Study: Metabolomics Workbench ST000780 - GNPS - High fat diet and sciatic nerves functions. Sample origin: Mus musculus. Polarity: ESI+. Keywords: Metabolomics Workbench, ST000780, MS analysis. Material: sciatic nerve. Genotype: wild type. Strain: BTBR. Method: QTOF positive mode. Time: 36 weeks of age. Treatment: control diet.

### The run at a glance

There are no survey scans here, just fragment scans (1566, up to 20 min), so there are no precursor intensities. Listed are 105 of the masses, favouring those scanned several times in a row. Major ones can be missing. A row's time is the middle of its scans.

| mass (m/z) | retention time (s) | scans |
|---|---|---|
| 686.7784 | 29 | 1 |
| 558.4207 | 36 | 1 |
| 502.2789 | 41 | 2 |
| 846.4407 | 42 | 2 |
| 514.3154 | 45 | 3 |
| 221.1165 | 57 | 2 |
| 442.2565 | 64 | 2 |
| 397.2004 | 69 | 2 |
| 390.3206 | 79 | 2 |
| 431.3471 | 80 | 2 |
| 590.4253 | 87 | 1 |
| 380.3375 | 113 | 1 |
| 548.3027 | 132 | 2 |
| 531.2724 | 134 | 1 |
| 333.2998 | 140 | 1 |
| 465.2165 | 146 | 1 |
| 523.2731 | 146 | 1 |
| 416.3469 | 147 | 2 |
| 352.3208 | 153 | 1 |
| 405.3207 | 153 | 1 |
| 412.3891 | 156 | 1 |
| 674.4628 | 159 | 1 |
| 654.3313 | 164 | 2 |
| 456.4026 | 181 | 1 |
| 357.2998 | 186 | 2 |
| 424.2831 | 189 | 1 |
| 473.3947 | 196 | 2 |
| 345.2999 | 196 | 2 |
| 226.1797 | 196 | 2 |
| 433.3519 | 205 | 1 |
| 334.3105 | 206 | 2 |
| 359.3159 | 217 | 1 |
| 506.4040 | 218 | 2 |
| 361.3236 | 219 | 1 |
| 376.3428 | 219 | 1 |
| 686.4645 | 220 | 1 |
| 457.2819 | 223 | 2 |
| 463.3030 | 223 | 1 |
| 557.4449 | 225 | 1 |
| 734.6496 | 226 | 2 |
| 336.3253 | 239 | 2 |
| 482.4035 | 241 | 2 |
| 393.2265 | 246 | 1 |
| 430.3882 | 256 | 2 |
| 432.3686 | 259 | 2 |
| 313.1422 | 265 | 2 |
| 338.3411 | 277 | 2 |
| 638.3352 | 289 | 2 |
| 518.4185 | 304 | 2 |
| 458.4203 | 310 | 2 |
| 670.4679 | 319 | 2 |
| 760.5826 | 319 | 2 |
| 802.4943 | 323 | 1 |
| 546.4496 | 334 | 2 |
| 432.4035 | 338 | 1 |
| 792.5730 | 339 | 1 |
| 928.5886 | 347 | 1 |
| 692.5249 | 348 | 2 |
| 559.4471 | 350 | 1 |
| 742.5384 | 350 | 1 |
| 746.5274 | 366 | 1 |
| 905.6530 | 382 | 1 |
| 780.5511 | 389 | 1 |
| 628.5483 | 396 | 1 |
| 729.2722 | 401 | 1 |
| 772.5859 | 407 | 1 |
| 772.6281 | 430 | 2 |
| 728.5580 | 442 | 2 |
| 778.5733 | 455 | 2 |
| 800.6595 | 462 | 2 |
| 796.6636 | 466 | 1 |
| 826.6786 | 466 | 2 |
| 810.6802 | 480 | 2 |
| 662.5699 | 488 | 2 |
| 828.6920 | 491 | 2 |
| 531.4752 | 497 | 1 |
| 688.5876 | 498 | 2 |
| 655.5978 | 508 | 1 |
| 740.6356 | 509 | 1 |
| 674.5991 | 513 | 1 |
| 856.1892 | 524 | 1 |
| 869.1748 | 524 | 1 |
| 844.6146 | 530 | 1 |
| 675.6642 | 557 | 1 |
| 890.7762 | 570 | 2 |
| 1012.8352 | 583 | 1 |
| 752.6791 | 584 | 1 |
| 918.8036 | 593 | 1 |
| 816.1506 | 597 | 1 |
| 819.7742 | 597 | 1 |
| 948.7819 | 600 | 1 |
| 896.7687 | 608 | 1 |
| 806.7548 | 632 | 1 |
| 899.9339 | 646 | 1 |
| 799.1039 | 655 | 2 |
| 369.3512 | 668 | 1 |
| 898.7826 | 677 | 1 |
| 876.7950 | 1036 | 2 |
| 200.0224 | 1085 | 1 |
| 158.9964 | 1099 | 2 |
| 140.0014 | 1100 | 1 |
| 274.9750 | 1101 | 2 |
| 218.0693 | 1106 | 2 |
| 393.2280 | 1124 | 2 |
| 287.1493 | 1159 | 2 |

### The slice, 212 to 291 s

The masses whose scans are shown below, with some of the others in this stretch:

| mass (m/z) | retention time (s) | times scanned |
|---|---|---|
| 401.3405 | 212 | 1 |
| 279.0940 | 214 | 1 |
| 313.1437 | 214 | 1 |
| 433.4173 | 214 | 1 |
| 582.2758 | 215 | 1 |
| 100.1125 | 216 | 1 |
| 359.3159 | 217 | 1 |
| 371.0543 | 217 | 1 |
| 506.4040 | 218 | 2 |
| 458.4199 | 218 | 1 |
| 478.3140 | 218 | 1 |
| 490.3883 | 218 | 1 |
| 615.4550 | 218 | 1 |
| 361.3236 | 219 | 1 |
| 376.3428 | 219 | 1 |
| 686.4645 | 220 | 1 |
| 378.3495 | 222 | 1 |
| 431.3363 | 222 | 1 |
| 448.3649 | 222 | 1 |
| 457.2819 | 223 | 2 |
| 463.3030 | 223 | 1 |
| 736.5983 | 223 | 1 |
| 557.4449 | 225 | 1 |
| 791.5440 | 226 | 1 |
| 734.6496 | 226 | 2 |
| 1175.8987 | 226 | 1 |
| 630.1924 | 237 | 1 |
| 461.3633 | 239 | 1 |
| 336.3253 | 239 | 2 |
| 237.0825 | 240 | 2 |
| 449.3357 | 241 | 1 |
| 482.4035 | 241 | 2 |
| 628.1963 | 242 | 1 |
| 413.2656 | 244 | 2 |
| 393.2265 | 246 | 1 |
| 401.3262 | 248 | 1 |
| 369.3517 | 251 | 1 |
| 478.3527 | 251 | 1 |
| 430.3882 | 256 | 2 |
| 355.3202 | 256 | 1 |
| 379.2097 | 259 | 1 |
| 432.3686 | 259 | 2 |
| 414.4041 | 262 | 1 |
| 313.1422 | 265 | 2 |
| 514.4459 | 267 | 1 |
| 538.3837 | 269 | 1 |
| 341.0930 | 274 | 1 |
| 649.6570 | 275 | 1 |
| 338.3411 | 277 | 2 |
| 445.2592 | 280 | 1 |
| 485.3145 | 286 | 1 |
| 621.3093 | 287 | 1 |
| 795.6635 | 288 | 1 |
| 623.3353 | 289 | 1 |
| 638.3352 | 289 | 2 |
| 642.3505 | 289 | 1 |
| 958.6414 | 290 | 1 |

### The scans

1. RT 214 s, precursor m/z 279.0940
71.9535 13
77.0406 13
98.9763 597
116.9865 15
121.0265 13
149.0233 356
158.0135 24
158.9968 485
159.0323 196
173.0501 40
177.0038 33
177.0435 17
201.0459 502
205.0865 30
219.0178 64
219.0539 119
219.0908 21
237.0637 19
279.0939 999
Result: The ion is C18H16OP+. Some main peaks are unassigned, so the spectrum may be mixed.

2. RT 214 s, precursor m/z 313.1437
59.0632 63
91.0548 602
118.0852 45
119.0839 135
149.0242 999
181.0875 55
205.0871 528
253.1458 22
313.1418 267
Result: [M+H]+ of C19H20O4; probably Benzyl butyl phthalate, CCCCOC(=O)c1ccccc1C(=O)OCc1ccccc1 or a near isomer.
Structure candidates for C19H20O4 [M+H]+, most likely first: Benzyl butyl phthalate, CCCCOC(=O)c1ccccc1C(=O)OCc1ccccc1 0.44; something else 0.56
Assigned peaks: 91.0548 = C7H7+; 149.0242 = C8H5O3+; 181.0875 = C10H13O3+; 205.0871 = C12H13O3+; 313.1418 = C19H21O4+ precursor

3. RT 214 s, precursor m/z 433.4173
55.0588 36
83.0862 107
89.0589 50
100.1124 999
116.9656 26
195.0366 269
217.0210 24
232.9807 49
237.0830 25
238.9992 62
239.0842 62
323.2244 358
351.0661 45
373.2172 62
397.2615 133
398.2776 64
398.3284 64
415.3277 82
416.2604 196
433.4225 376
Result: By mass alone: 100.1124 C6H14N+, 89.0589 C4H9O2+, 83.0862 C6H11+.

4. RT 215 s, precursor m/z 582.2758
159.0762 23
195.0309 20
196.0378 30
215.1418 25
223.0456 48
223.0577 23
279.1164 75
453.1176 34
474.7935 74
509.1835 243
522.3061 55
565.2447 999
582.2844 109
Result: Tentative composition C29H46NO7P2+.

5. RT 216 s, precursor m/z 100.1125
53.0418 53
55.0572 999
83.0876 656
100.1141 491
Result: The ion is C6H14N+.

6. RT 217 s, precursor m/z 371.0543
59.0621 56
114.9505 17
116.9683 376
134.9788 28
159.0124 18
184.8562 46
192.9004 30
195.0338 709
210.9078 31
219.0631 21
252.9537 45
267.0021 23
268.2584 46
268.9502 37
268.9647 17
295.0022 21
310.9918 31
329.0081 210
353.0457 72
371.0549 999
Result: Reads as metal adduct ion.

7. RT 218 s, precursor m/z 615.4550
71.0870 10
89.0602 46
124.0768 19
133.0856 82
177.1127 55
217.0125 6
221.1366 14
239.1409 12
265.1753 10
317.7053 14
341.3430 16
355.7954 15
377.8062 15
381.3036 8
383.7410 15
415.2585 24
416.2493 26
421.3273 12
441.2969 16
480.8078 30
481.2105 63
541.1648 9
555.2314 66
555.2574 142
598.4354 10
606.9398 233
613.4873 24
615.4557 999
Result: By mass alone: 124.0768 C7H10NO+, 89.0602 C4H9O2+.

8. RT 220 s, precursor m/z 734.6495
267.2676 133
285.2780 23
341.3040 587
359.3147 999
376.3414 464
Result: Tentatively the lipid MG 18:0 (C21H42O4, [2M+NH4]+). This ion alone may not settle the call.
Assigned peaks: 267.2676 = C18H35O+; 341.3040 = C21H41O3+; 359.3147 = C21H43O4+; 376.3414 = C21H46NO4+

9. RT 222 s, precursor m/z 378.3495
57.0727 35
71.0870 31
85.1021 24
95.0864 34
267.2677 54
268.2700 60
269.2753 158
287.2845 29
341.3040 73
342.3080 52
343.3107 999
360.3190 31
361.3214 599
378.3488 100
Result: Candidate ion formulas, none certain: C23H44N3O+ 0.77. The first would be C23H43N3O as [M+H]+. Assuming C23H44N3O+: peaks explained: 361.3214 C23H41N2O+, 343.3107 C23H39N2+.

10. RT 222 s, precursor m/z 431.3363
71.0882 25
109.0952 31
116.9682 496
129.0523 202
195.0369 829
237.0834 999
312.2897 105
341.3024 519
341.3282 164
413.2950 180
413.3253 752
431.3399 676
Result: Tentative composition C24H47O6+.

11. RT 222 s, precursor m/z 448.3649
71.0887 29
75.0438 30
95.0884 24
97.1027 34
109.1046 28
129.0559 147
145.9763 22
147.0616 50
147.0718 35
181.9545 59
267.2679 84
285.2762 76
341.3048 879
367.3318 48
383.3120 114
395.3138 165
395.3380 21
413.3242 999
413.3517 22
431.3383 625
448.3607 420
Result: Neutral losses: NH3 to 431.3383. By mass alone: 129.0559 C6H9O3+.

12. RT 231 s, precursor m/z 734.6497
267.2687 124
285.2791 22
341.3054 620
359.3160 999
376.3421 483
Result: Tentatively the lipid MG 18:0 (C21H42O4, [2M+NH4]+). This ion alone may not settle the call.
Assigned peaks: 267.2687 = C18H35O+; 341.3054 = C21H41O3+; 359.3160 = C21H43O4+; 376.3421 = C21H46NO4+

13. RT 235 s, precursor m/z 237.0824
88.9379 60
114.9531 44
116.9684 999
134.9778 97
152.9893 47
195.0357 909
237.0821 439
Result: Reads as inorganic or metal-containing ion.

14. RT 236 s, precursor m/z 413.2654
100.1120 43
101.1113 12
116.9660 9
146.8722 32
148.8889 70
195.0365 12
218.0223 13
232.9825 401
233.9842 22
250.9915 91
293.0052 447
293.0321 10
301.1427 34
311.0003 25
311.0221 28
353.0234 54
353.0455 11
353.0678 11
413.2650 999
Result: Tentative composition C24H38NaO4+.

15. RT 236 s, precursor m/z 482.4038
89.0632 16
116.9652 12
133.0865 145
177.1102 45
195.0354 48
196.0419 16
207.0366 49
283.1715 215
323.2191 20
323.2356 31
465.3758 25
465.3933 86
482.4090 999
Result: The ion is C25H56NO7+. This scan alone may not settle the call.

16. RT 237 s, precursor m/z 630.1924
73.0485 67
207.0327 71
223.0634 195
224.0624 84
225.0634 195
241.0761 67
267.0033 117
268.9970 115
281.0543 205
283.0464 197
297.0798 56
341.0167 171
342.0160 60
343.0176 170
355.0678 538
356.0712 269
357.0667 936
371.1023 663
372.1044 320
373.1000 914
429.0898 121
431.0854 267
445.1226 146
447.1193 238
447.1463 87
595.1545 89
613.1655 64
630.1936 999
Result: Candidate ion formulas, none certain: C29H32N3O13+ 0.12.

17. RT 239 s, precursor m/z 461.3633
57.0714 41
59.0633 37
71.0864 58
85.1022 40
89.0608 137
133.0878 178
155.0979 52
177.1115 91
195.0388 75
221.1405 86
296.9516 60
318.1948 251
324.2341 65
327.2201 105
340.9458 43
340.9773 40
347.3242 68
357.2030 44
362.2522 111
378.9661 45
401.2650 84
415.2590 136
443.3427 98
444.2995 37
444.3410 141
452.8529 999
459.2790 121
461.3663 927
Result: Neutral losses: NH3 to 444.3410. By mass alone: 89.0608 C4H9O2+, 71.0864 C5H11+.

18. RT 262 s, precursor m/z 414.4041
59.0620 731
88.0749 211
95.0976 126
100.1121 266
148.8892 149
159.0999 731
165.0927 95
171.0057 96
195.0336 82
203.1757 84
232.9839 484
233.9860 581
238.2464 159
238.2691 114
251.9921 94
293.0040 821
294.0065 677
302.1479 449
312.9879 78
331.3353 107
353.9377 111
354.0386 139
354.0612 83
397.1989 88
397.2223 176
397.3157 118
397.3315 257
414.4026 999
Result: By mass alone: 100.1121 C6H14N+, 88.0749 C4H10NO+.

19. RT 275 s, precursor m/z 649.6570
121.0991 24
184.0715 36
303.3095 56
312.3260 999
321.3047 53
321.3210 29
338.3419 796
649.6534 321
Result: Tentative composition C42H85N2O2+.
Assigned peaks: 312.3260 = C20H42NO+; 338.3419 = C22H44NO+

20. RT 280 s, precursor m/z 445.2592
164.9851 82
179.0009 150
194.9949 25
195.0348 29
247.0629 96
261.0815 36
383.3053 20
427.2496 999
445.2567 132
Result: Candidate ion formulas, none certain: C26H38ClN2O2+ 0.31; C23H41O6S+ 0.14. Neutral losses: H2O to 427.2496.

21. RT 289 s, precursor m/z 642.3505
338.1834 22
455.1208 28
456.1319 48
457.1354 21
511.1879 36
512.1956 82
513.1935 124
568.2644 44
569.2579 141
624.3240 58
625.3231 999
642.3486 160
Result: Candidate ion formulas, none certain: C32H52NO12+ 0.10.

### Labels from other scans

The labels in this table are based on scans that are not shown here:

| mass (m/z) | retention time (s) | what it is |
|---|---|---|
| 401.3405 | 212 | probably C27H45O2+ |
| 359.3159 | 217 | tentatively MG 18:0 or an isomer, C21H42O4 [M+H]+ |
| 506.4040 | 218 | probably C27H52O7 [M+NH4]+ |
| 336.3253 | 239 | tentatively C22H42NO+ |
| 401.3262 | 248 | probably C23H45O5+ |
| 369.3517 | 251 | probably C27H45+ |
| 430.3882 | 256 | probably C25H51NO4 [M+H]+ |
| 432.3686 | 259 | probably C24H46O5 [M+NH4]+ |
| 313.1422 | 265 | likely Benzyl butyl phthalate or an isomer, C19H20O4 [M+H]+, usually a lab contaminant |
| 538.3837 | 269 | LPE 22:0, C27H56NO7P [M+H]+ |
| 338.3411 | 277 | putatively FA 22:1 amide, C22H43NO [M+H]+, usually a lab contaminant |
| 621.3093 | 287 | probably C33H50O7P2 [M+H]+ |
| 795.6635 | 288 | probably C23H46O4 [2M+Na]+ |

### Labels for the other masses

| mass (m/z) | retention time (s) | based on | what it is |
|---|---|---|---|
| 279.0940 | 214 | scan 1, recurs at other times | probably C18H16OP+ (the spectrum may be mixed) (perhaps background, or a peak's tail) |
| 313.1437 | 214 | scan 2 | likely Benzyl butyl phthalate or an isomer, C19H20O4 [M+H]+, usually a lab contaminant |
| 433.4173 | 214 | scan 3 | no label |
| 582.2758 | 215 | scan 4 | tentatively C29H46NO7P2+ |
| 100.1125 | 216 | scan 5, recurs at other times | probably C6H14N+ (perhaps background, or a peak's tail) |
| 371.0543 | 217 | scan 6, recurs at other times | probably a metal adduct ion (perhaps background, or a peak's tail) |
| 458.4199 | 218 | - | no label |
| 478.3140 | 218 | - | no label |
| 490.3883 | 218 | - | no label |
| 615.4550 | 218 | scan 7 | no label |
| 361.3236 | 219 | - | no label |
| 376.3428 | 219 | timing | probably [M+NH4]+ of the molecule that gives 359.3159 (tentatively MG 18:0 or an isomer) |
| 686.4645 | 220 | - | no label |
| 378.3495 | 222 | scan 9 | no label |
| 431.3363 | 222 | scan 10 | tentatively C24H47O6+ |
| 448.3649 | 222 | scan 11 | no label |
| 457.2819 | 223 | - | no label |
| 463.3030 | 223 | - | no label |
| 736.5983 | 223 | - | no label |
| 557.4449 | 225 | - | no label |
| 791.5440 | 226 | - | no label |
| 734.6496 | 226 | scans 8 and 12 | tentatively MG 18:0, C21H42O4 [2M+NH4]+ |
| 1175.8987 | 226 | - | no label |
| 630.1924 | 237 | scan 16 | no label |
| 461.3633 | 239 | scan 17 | no label |
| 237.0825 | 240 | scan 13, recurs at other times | probably an inorganic or metal-containing ion (perhaps background, or a peak's tail) |
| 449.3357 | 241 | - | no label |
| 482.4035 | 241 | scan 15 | probably C25H56NO7+ |
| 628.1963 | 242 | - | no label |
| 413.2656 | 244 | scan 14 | tentatively C24H38NaO4+ |
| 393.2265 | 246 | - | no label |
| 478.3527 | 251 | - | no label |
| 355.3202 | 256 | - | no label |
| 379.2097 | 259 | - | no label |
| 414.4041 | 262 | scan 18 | no label |
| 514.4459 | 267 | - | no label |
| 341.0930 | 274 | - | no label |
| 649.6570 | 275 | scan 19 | tentatively C42H85N2O2+ |
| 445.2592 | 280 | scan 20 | no label |
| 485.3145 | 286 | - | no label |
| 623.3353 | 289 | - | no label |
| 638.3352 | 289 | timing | probably [M+NH4]+ of the molecule that gives 621.3093 (C33H50O7P2) |
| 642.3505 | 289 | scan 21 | no label |
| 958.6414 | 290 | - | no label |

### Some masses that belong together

- At 217 s, 2 masses probably come from one molecule, tentatively MG 18:0 or an isomer (C21H42O4): 359.3159 [M+H]+ and 376.3428 [M+NH4]+.
- At 287 s, 2 masses probably come from one molecule, C33H50O7P2: 621.3093 [M+H]+ and 638.3352 [M+NH4]+.